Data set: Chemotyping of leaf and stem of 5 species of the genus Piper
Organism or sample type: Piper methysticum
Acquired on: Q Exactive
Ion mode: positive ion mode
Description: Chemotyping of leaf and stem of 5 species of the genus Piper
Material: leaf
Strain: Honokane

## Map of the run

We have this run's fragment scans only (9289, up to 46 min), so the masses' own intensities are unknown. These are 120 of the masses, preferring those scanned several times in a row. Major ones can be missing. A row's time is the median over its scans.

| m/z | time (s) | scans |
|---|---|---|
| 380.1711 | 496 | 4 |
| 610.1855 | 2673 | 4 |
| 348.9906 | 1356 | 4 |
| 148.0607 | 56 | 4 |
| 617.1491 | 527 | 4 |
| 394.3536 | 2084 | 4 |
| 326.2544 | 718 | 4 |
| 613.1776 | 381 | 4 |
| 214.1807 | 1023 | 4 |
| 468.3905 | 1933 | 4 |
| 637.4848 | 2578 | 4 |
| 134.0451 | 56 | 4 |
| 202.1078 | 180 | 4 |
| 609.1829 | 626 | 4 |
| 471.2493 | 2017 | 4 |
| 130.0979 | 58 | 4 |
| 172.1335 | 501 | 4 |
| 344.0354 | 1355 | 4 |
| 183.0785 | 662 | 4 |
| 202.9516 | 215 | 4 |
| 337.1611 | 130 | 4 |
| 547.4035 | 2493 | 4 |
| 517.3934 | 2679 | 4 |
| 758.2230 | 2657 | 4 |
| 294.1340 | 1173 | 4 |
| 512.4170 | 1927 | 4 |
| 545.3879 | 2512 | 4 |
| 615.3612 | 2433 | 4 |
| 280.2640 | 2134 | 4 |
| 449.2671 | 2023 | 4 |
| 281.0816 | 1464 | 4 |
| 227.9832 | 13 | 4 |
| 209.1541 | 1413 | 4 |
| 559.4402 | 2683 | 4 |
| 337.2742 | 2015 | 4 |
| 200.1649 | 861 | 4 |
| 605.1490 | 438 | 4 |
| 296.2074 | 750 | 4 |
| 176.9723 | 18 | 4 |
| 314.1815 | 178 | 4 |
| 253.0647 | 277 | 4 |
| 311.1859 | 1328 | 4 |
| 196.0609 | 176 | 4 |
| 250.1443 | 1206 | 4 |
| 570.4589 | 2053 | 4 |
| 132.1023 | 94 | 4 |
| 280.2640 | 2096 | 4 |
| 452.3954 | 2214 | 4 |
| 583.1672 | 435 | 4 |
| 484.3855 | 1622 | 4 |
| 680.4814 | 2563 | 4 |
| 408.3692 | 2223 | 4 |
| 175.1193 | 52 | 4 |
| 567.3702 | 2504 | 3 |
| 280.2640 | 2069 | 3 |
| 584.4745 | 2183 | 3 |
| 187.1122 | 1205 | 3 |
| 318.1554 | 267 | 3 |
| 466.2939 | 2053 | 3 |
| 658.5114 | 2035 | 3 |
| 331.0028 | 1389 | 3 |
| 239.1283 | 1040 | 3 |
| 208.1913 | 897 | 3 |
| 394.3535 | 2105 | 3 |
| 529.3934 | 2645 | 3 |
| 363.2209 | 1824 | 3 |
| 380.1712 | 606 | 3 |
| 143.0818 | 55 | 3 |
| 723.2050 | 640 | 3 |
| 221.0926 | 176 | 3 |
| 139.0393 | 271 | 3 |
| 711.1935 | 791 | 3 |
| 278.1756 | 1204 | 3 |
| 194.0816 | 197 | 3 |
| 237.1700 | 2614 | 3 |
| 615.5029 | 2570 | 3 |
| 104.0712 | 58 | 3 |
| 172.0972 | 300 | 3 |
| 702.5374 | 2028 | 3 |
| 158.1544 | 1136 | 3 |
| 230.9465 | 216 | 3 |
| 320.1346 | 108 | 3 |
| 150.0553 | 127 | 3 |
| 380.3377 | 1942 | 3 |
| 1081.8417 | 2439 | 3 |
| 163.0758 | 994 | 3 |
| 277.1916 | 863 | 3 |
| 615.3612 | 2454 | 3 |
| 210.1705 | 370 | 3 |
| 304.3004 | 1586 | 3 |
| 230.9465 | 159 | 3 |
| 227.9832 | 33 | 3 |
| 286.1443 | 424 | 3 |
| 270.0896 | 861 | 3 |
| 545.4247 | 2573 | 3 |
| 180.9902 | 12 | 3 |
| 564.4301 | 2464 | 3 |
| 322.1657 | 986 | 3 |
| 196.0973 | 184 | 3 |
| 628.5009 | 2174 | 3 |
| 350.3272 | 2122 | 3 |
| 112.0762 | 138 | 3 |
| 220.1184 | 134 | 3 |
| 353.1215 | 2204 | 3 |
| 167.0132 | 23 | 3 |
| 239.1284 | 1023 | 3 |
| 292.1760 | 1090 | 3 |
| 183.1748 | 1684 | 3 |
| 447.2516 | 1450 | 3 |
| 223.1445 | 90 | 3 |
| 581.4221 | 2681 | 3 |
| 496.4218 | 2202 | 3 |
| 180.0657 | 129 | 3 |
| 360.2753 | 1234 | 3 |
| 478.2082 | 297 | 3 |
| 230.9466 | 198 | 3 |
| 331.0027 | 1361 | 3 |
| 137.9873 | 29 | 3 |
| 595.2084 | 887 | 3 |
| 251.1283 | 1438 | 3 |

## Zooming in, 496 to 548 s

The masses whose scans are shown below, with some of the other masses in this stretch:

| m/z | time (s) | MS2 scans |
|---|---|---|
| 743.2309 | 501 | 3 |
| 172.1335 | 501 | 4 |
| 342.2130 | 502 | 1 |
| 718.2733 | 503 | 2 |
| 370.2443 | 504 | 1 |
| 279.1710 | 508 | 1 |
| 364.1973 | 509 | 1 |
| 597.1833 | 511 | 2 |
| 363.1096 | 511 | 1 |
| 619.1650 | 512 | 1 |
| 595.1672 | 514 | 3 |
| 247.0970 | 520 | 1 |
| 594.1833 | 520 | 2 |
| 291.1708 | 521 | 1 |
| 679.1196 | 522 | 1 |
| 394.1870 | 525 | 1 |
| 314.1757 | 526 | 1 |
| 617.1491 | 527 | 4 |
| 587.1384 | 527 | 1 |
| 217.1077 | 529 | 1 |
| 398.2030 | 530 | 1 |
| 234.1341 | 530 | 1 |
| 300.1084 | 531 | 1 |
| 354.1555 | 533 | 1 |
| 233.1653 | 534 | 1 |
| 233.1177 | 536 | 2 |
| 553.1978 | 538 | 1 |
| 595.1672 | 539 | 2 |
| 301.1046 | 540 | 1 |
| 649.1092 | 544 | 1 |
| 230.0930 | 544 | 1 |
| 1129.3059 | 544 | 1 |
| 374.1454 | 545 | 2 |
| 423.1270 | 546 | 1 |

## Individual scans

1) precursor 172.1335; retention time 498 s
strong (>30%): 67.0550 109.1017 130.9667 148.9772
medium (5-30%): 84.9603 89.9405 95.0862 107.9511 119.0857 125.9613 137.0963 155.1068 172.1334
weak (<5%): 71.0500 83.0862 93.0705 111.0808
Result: Ion C9H18NO2+, likely [M+NH4]+ of C9H14O2; structure open. Estimated probability 0.90.
Assigned peaks: m/z 172.1334 precursor; m/z 155.1068 C9H15O2+ loss of NH3; m/z 137.0963 C9H13O+ loss of H2O + NH3; m/z 119.0857 C9H11+ loss of 2 H2O + NH3; m/z 109.1017 C8H13+ loss of CH5NO2; m/z 95.0862 C7H11+ loss of C2H7NO2; m/z 67.0550 C5H7+ loss of C4H11NO2

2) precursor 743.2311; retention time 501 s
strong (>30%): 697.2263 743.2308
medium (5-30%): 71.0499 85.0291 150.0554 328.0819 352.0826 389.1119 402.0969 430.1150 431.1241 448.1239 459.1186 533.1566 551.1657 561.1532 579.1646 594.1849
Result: Losses from the precursor: CH2O2 to 697.2263. Tentative formulas, best first: C35H39N2O16+, score 0.84. The first would be C35H38N2O16 as [M+H]+. Under C35H39N2O16+: assigned product ions: 697.2263 C34H37N2O14+, 579.1646 C34H27O9+, 551.1657 C28H27N2O10+, 533.1566 C28H25N2O9+, 459.1186 C25H19N2O7+, 448.1239 C21H22NO10+, 431.1241 C24H19N2O6+, 430.1150 C21H20NO9+, 402.0969 C23H16NO6+, 352.0826 C19H14NO6+, 328.0819 C17H14NO6+, 150.0554 C8H8NO2+, 85.0291 C4H5O2+, 71.0499 C4H7O+.

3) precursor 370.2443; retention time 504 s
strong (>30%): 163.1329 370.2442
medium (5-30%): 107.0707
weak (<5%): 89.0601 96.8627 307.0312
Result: Tentative formulas, best first: C16H36NO8+, score 0.80. Under C16H36NO8+: fragment formulas: 163.1329 C8H19O3+, 107.0707 C4H11O3+, 89.0601 C4H9O2+.

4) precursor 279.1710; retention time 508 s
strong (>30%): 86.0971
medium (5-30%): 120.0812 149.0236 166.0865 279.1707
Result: C15H22N2O3, seen as [M+H]+. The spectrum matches H-Leu-Phe-OH, C(=O)(NC(Cc1ccccc1)C(=O)O)C(N)CC(C)C (MSI level 2). No standard was run, so an isomer is possible.
Assigned peaks: m/z 279.1707 precursor; m/z 166.0865 C9H12NO2+ loss of C6H11NO; m/z 149.0236 C8H5O3+ loss of C7H18N2; m/z 120.0812 C8H10N+ loss of C7H13NO3; m/z 86.0971 C5H12N+ loss of C10H11NO3

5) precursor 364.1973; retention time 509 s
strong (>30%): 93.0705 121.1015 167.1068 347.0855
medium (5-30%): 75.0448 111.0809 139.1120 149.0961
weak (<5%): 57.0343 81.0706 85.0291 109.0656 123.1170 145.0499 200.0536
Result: C16H26O8, seen as [M+NH4]+. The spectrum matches [(2S,3R,4S,5S,6R)-3,4,5-trihydroxy-6-(hydroxymethyl)oxan-2-yl] (2E,6E)-8-hydroxy-2,6-dimethylocta-2,6-dienoate, CC(=CCO)CCC=C(C)C(=O)OC1OC(CO)C(O)C(O)C1O (MSI level 2). Stereochemistry is not determined. Class: Prenol lipids.
Assigned peaks: m/z 167.1068 C10H15O2+ loss of C6H15NO6; m/z 149.0961 C10H13O+; m/z 145.0499 C6H9O4+; m/z 139.1120 C9H15O+; m/z 123.1170 C9H15+; m/z 121.1015 C9H13+; m/z 111.0809 C7H11O+; m/z 93.0705 C7H9+; m/z 85.0291 C4H5O2+; m/z 81.0706 C6H9+; m/z 75.0448 C3H7O2+; m/z 57.0343 C3H5O+

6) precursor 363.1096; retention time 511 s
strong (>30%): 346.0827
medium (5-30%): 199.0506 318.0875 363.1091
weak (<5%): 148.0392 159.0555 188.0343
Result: Ion C19H15N4O4+, likely [M+H]+ of C19H14N4O4; structure open. Estimated probability 0.87.
Assigned peaks: m/z 363.1091 precursor; m/z 346.0827 C19H12N3O4+ loss of NH3; m/z 318.0875 C18H12N3O3+ loss of CH3NO; m/z 199.0506 C11H7N2O2+ loss of C8H8N2O2

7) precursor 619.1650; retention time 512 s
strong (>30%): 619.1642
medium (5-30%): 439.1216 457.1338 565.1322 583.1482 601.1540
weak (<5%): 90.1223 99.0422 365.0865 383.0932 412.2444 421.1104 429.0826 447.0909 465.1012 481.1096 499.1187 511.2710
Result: Ion formula C27H32NaO15+; adduct and structure open. Estimated probability 0.95.
Assigned peaks: m/z 619.1642 precursor; m/z 601.1540 C27H30NaO14+ loss of H2O; m/z 465.1012 C19H22NaO12+ loss of C8H10O3; m/z 447.0909 C19H20NaO11+ loss of C8H12O4; m/z 439.1216 C18H24NaO11+ loss of C9H8O4; m/z 429.0826 C21H17O10+; m/z 421.1104 C18H22NaO10+ loss of C9H10O5; m/z 383.0932 C24H15O5+; m/z 365.0865 C17H17O9+; m/z 99.0422 C3H8NaO2+

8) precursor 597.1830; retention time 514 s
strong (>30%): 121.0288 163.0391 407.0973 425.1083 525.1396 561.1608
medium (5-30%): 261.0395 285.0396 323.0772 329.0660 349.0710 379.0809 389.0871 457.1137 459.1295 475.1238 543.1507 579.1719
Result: Ion C27H33O15+, likely [M+H]+ of C27H32O15; structure open. Estimated probability 0.99.
Assigned peaks: m/z 579.1719 C27H31O14+ loss of H2O; m/z 561.1608 C27H29O13+ loss of 2 H2O; m/z 543.1507 C27H27O12+ loss of 3 H2O; m/z 525.1396 C27H25O11+; m/z 475.1238 C23H23O11+ loss of C4H10O4; m/z 459.1295 C23H23O10+ loss of C4H10O5; m/z 425.1083 C19H21O11+ loss of C8H12O4; m/z 407.0973 C19H19O10+ loss of C8H14O5; m/z 389.0871 C19H17O9+; m/z 329.0660 C17H13O7+; m/z 323.0772 C15H15O8+; m/z 285.0396 C15H9O6+; m/z 261.0395 C13H9O6+; m/z 163.0391 C9H7O3+; m/z 121.0288 C7H5O2+

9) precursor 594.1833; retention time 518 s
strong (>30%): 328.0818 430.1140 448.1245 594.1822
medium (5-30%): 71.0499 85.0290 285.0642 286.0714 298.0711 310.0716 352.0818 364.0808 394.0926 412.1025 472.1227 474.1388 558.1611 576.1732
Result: Ion formula C27H32NO14+; adduct and structure open. Estimated probability 0.97. Class: Flavonoids.
Assigned peaks: m/z 594.1822 precursor; m/z 576.1732 C27H30NO13+ loss of H2O; m/z 558.1611 C27H28NO12+ loss of 2 H2O; m/z 448.1245 C21H22NO10+ loss of C6H10O4; m/z 430.1140 C21H20NO9+ loss of C6H12O5; m/z 412.1025 C21H18NO8+ loss of C6H14O6; m/z 352.0818 C19H14NO6+; m/z 328.0818 C17H14NO6+; m/z 310.0716 C17H12NO5+; m/z 298.0711 C16H12NO5+; m/z 286.0714 C15H12NO5+; m/z 85.0290 C4H5O2+; m/z 71.0499 C4H7O+

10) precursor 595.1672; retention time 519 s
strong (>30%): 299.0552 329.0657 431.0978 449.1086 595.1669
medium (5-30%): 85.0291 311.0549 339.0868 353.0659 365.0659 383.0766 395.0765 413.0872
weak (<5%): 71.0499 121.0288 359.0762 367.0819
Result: Ion formula C27H31O15+; adduct and structure open. Estimated probability 1.00.
Assigned peaks: m/z 595.1669 precursor; m/z 449.1086 C21H21O11+ loss of C6H10O4; m/z 431.0978 C21H19O10+ loss of C6H12O5; m/z 413.0872 C21H17O9+ loss of C6H14O6; m/z 383.0766 C20H15O8+; m/z 367.0819 C20H15O7+; m/z 353.0659 C19H13O7+; m/z 339.0868 C19H15O6+; m/z 329.0657 C17H13O7+; m/z 311.0549 C17H11O6+; m/z 299.0552 C16H11O6+; m/z 85.0291 C4H5O2+; m/z 71.0499 C4H7O+

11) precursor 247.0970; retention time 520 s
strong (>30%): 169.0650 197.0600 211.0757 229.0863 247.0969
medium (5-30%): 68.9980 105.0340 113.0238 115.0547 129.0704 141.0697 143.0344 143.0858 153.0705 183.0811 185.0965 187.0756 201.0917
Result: 3-hydroxy-4-methoxy-2-[(E)-2-phenylethenyl]-2,3-dihydropyran-6-one, C14H14O4, [M+H]+, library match (level 2). SMILES COC1=CC(=O)OC(C=Cc2ccccc2)C1O. Class: Phenylpropanoids and polyketides > Kavalactones.
Assigned peaks: m/z 247.0969 precursor; m/z 229.0863 C14H13O3+ loss of H2O; m/z 211.0757 C14H11O2+ loss of 2 H2O; m/z 201.0917 C13H13O2+ loss of CH2O2; m/z 197.0600 C13H9O2+; m/z 187.0756 C12H11O2+ loss of C2H4O2; m/z 185.0965 C13H13O+ loss of CH2O3; m/z 183.0811 C13H11O+ loss of CH2O2 + H2O; m/z 169.0650 C12H9O+ loss of C2H6O3; m/z 153.0705 C12H9+ loss of C2H6O4; m/z 143.0858 C11H11+ loss of C3H4O4; m/z 141.0697 C11H9+ loss of C3H6O4; m/z 129.0704 C10H9+ loss of C4H6O4; m/z 115.0547 C9H7+ loss of C5H8O4; m/z 113.0238 C5H5O3+ loss of C9H10O; m/z 105.0340 C7H5O+ loss of C7H10O3; m/z 68.9980 C3HO2+ loss of C11H14O2

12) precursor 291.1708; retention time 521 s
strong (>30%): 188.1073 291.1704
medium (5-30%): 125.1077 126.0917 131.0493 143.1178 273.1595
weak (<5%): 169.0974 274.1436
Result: Ion C16H23N2O3+, likely [M+H]+ of C16H22N2O3; structure open. Estimated probability 0.73.
Assigned peaks: m/z 291.1704 precursor; m/z 273.1595 C16H21N2O2+ loss of H2O; m/z 188.1073 C12H14NO+ loss of C4H9NO2; m/z 143.1178 C7H15N2O+ loss of C9H8O2; m/z 131.0493 C9H7O+ loss of C7H16N2O2; m/z 126.0917 C7H12NO+ loss of C9H11NO2; m/z 125.1077 C7H13N2+ loss of C9H10O3

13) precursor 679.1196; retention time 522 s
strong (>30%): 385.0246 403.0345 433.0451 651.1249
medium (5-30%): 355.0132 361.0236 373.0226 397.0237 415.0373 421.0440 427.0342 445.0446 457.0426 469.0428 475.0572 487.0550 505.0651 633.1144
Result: Losses from the precursor: CO to 651.1249, CH2O2 to 633.1144.

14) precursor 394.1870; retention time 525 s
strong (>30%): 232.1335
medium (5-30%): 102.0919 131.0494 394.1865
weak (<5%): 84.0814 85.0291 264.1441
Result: Ion formula C20H28NO7+; adduct and structure open. Estimated probability 0.97.
Assigned peaks: m/z 394.1865 precursor; m/z 232.1335 C14H18NO2+ loss of C6H10O5; m/z 131.0494 C9H7O+; m/z 102.0919 C5H12NO+; m/z 84.0814 C5H10N+

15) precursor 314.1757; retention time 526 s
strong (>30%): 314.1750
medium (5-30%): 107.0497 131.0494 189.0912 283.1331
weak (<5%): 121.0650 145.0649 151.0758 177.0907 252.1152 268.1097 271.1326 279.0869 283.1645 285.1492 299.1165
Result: Putatively Armepavine (C19H23NO3, [M+H]+): COc1cc2c(cc1OC)C(Cc1ccc(O)cc1)N(C)CC2. (Isoquinolines and derivatives).
Assigned peaks: m/z 314.1750 precursor; m/z 283.1331 C18H19O3+ loss of CH5N; m/z 271.1326 C17H19O3+ loss of C2H5N; m/z 189.0912 C12H13O2+ loss of C7H11NO; m/z 177.0907 C11H13O2+ loss of C8H11NO; m/z 151.0758 C9H11O2+ loss of C10H13NO; m/z 145.0649 C10H9O+ loss of C9H15NO2; m/z 121.0650 C8H9O+ methoxybenzyl; m/z 107.0497 C7H7O+ hydroxybenzyl

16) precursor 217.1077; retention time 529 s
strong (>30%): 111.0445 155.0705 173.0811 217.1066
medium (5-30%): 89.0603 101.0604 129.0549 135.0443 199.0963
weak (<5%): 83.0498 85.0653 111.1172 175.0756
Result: Ion formula C10H17O5+; adduct and structure open. Estimated probability 0.95.
Assigned peaks: m/z 217.1066 precursor; m/z 199.0963 C10H15O4+ loss of H2O; m/z 173.0811 C8H13O4+ loss of C2H4O; m/z 155.0705 C8H11O3+ loss of C2H6O2; m/z 135.0443 C8H7O2+; m/z 129.0549 C6H9O3+ loss of C4H8O2; m/z 111.0445 C6H7O2+ loss of C4H10O3; m/z 101.0604 C5H9O2+ loss of C5H8O3; m/z 89.0603 C4H9O2+ loss of C6H8O3; m/z 83.0498 C5H7O+ loss of C5H10O4

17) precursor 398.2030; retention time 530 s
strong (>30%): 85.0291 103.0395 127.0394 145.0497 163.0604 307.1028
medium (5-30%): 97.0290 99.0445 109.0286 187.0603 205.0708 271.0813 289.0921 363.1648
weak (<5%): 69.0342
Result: Ion C16H32NO10+, likely [M+NH4]+ of C16H28O10; structure open. Estimated probability 0.99.
Chance of each structure for C16H28O10 [M+NH4]+: CCC(C)OC1OC(COC(=O)CC(C)(O)CC(=O)O)C(O)C(O)C1O (in silico) (0.09); CCCCOC1OC(COC(=O)CC(C)(O)CC(=O)O)C(O)C(O)C1O (in silico) (0.04); CC(C)COC1OC(COC(=O)CC(C)(O)CC(=O)O)C(O)C(O)C1O (in silico) (0.03); other (0.84)
Assigned peaks: m/z 363.1648 C16H27O9+ loss of H2O + NH3; m/z 205.0708 C8H13O6+ loss of C8H19NO4; m/z 187.0603 C8H11O5+; m/z 163.0604 C6H11O5+; m/z 145.0497 C6H9O4+; m/z 127.0394 C6H7O3+; m/z 109.0286 C6H5O2+; m/z 103.0395 C4H7O3+; m/z 99.0445 C5H7O2+; m/z 97.0290 C5H5O2+; m/z 85.0291 C4H5O2+; m/z 69.0342 C4H5O+

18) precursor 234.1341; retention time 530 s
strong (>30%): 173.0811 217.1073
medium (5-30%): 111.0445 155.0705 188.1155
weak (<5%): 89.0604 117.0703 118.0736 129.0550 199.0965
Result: Ion formula C10H20NO5+; adduct and structure open. Estimated probability 1.00.
Assigned peaks: m/z 217.1073 C10H17O5+ loss of NH3; m/z 199.0965 C10H15O4+ loss of H2O + NH3; m/z 173.0811 C8H13O4+ loss of C2H7NO; m/z 155.0705 C8H11O3+; m/z 111.0445 C6H7O2+

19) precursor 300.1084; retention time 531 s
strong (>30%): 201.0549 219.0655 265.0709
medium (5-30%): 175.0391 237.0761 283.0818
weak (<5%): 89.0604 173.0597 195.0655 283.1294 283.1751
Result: Ion formula C13H18NO7+; adduct and structure open. Estimated probability 1.00.
Assigned peaks: m/z 283.0818 C13H15O7+ loss of NH3; m/z 265.0709 C13H13O6+ loss of H2O + NH3; m/z 237.0761 C12H13O5+ loss of CH5NO2; m/z 219.0655 C12H11O4+; m/z 201.0549 C12H9O3+; m/z 175.0391 C10H7O3+

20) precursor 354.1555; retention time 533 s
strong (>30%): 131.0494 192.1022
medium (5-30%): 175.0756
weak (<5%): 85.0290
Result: Ion formula C17H24NO7+; adduct and structure open. Estimated probability 1.00.
Assigned peaks: m/z 192.1022 C11H14NO2+ loss of C6H10O5; m/z 175.0756 C11H11O2+ loss of C6H13NO5; m/z 131.0494 C9H7O+

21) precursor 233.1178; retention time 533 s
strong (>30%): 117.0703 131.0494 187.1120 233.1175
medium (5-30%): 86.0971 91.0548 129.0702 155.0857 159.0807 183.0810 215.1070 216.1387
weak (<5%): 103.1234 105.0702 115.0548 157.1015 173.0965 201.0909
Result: Losses from the precursor: H2O to 215.1070, CH2O2 to 187.1120. Small ions: 155.0857 C12H11+, 129.0702 C10H9+, 117.0703 C9H9+, 91.0548 C7H7+.

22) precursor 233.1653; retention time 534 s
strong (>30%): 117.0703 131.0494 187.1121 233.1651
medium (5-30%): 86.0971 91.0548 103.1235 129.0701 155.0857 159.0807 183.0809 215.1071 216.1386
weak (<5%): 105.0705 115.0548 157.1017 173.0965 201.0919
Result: Ion C14H21N2O+, likely [M+H]+ of C14H20N2O; structure open. Estimated probability 0.88.
Chance of each structure for C14H20N2O [M+H]+: N-(5-aminopentyl)-3-phenylprop-2-enamide, NCCCCCNC(=O)C=Cc1ccccc1 (in silico) (0.15); other (0.85)
Assigned peaks: m/z 233.1651 precursor; m/z 216.1386 C14H18NO+ loss of NH3; m/z 187.1121 C13H15O+ loss of CH6N2; m/z 173.0965 C12H13O+ loss of C2H8N2; m/z 159.0807 C11H11O+ loss of C3H10N2; m/z 155.0857 C12H11+; m/z 131.0494 C9H7O+ loss of C5H14N2; m/z 129.0701 C10H9+ loss of C4H12N2O; m/z 117.0703 C9H9+ loss of C5H12N2O; m/z 115.0548 C9H7+ loss of C5H14N2O; m/z 105.0705 C8H9+ loss of C6H12N2O; m/z 103.1235 C5H15N2+ loss of C9H6O; m/z 91.0548 C7H7+ loss of C7H14N2O; m/z 86.0971 C5H12N+ loss of C9H9NO

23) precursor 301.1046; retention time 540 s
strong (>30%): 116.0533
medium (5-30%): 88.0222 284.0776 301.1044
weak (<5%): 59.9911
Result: Ion C13H21N2O2S2+, likely [M+H]+ of C13H20N2O2S2; structure open. Estimated probability 0.90.
Chance of each structure for C13H20N2O2S2 [M+H]+: CCN(CC)C(=S)Nc1scc(C(C)C)c1C(=O)O (0.25); CC(C)Cc1nc(C2CSCCN2C)sc1C(=O)O (0.04); other (0.71)
Assigned peaks: m/z 301.1044 precursor; m/z 284.0776 C13H18NO2S2+ loss of NH3; m/z 116.0533 C5H10NS+ loss of C8H11NO2S; m/z 88.0222 C3H6NS+

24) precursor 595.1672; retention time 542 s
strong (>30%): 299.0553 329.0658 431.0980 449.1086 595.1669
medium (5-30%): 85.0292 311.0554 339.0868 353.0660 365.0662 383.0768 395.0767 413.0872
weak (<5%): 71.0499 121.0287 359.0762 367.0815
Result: Ion formula C27H31O15+; adduct and structure open. Estimated probability 1.00.
Assigned peaks: m/z 595.1669 precursor; m/z 449.1086 C21H21O11+ loss of C6H10O4; m/z 431.0980 C21H19O10+ loss of C6H12O5; m/z 413.0872 C21H17O9+ loss of C6H14O6; m/z 383.0768 C20H15O8+; m/z 367.0815 C20H15O7+; m/z 353.0660 C19H13O7+; m/z 339.0868 C19H15O6+; m/z 329.0658 C17H13O7+; m/z 311.0554 C17H11O6+; m/z 299.0553 C16H11O6+; m/z 85.0292 C4H5O2+; m/z 71.0499 C4H7O+

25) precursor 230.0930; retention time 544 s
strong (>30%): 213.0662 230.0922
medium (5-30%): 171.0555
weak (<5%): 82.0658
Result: Ion C12H12N3O2+, likely [M+H]+ of C12H11N3O2; structure open. Estimated probability 0.73.
Assigned peaks: m/z 230.0922 precursor; m/z 213.0662 C12H9N2O2+ loss of NH3; m/z 171.0555 C10H7N2O+ loss of C2H5NO

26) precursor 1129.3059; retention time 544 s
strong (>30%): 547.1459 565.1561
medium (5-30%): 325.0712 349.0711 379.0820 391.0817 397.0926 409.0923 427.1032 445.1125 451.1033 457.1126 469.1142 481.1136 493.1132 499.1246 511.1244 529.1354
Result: Ion formula C52H57O28+; adduct and structure open. Estimated probability 1.00. Class: Flavonoids.
Assigned peaks: m/z 511.1244 C26H23O11+; m/z 499.1246 C25H23O11+; m/z 493.1132 C26H21O10+; m/z 481.1136 C25H21O10+; m/z 469.1142 C24H21O10+; m/z 457.1126 C23H21O10+; m/z 451.1033 C24H19O9+; m/z 445.1125 C22H21O10+; m/z 427.1032 C22H19O9+; m/z 409.0923 C22H17O8+; m/z 397.0926 C21H17O8+; m/z 391.0817 C22H15O7+; m/z 379.0820 C21H15O7+; m/z 349.0711 C20H13O6+; m/z 325.0712 C18H13O6+

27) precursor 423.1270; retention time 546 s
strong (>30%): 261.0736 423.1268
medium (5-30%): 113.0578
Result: Ion C18H24NaO10+, likely [M+Na]+ of C18H24O10; structure open. Estimated probability 1.00.
Assigned peaks: m/z 423.1268 precursor; m/z 261.0736 C12H14NaO5+ loss of C6H10O5; m/z 113.0578 C4H10NaO2+

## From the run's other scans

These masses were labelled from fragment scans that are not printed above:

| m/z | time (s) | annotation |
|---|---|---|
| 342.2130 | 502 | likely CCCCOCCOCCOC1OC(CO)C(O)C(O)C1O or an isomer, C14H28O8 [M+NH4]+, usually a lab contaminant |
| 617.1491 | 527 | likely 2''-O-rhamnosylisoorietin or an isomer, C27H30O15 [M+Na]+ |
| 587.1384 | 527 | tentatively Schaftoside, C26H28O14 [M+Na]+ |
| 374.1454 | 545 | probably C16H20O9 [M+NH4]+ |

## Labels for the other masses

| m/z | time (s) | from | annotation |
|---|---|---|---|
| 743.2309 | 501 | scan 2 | unassigned |
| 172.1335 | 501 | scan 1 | probably C9H14O2 [M+NH4]+ |
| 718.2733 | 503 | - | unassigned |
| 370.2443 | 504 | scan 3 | unassigned |
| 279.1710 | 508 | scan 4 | putatively H-Leu-Phe-OH or an isomer, C15H22N2O3 [M+H]+ |
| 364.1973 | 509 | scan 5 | putatively [(2S,3R,4S,5S,6R)-3,4,5-trihydroxy-6-(hydroxymethyl)oxan-2-yl] (2E,6E)-8-hydroxy-2,6-dimethylocta-2,6-dienoate or an isomer, C16H26O8 [M+NH4]+ |
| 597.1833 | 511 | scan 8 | probably C27H32O15 [M+H]+ |
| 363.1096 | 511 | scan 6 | probably C19H14N4O4 [M+H]+ |
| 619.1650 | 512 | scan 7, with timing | probably [M+Na]+ of the molecule that gives 597.1833 (C27H32O15) |
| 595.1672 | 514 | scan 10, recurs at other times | C27H31O15+ (perhaps background, or a peak's tail) |
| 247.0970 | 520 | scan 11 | putatively 3-hydroxy-4-methoxy-2-[(E)-2-phenylethenyl]-2,3-dihydropyran-6-one, C14H14O4 [M+H]+ |
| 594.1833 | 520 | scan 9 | C27H32NO14+ |
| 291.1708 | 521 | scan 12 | probably C16H22N2O3 [M+H]+ |
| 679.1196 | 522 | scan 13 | unassigned |
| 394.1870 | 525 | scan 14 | C20H28NO7+ |
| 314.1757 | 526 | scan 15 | putatively Armepavine, C19H23NO3 [M+H]+ |
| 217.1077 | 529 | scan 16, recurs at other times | C10H17O5+ (perhaps background, or a peak's tail) |
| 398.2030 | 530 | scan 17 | probably C16H28O10 [M+NH4]+ |
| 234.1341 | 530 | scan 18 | C10H20NO5+ |
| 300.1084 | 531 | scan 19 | C13H18NO7+ |
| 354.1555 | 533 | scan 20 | C17H24NO7+ |
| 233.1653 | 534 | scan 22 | probably C14H20N2O [M+H]+ |
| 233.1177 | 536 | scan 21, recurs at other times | unassigned (perhaps background, or a peak's tail) |
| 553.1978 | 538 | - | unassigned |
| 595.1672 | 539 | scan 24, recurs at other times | C27H31O15+ (perhaps background, or a peak's tail) |
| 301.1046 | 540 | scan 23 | probably C13H20N2O2S2 [M+H]+ |
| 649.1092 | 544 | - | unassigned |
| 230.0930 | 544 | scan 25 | probably C12H11N3O2 [M+H]+ |
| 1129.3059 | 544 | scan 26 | C52H57O28+ |
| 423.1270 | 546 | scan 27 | probably C18H24O10 [M+Na]+ |

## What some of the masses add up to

- At 511 s, 2 masses probably come from one molecule, C27H32O15: 597.1833 [M+H]+ and 619.1650 [M+Na]+.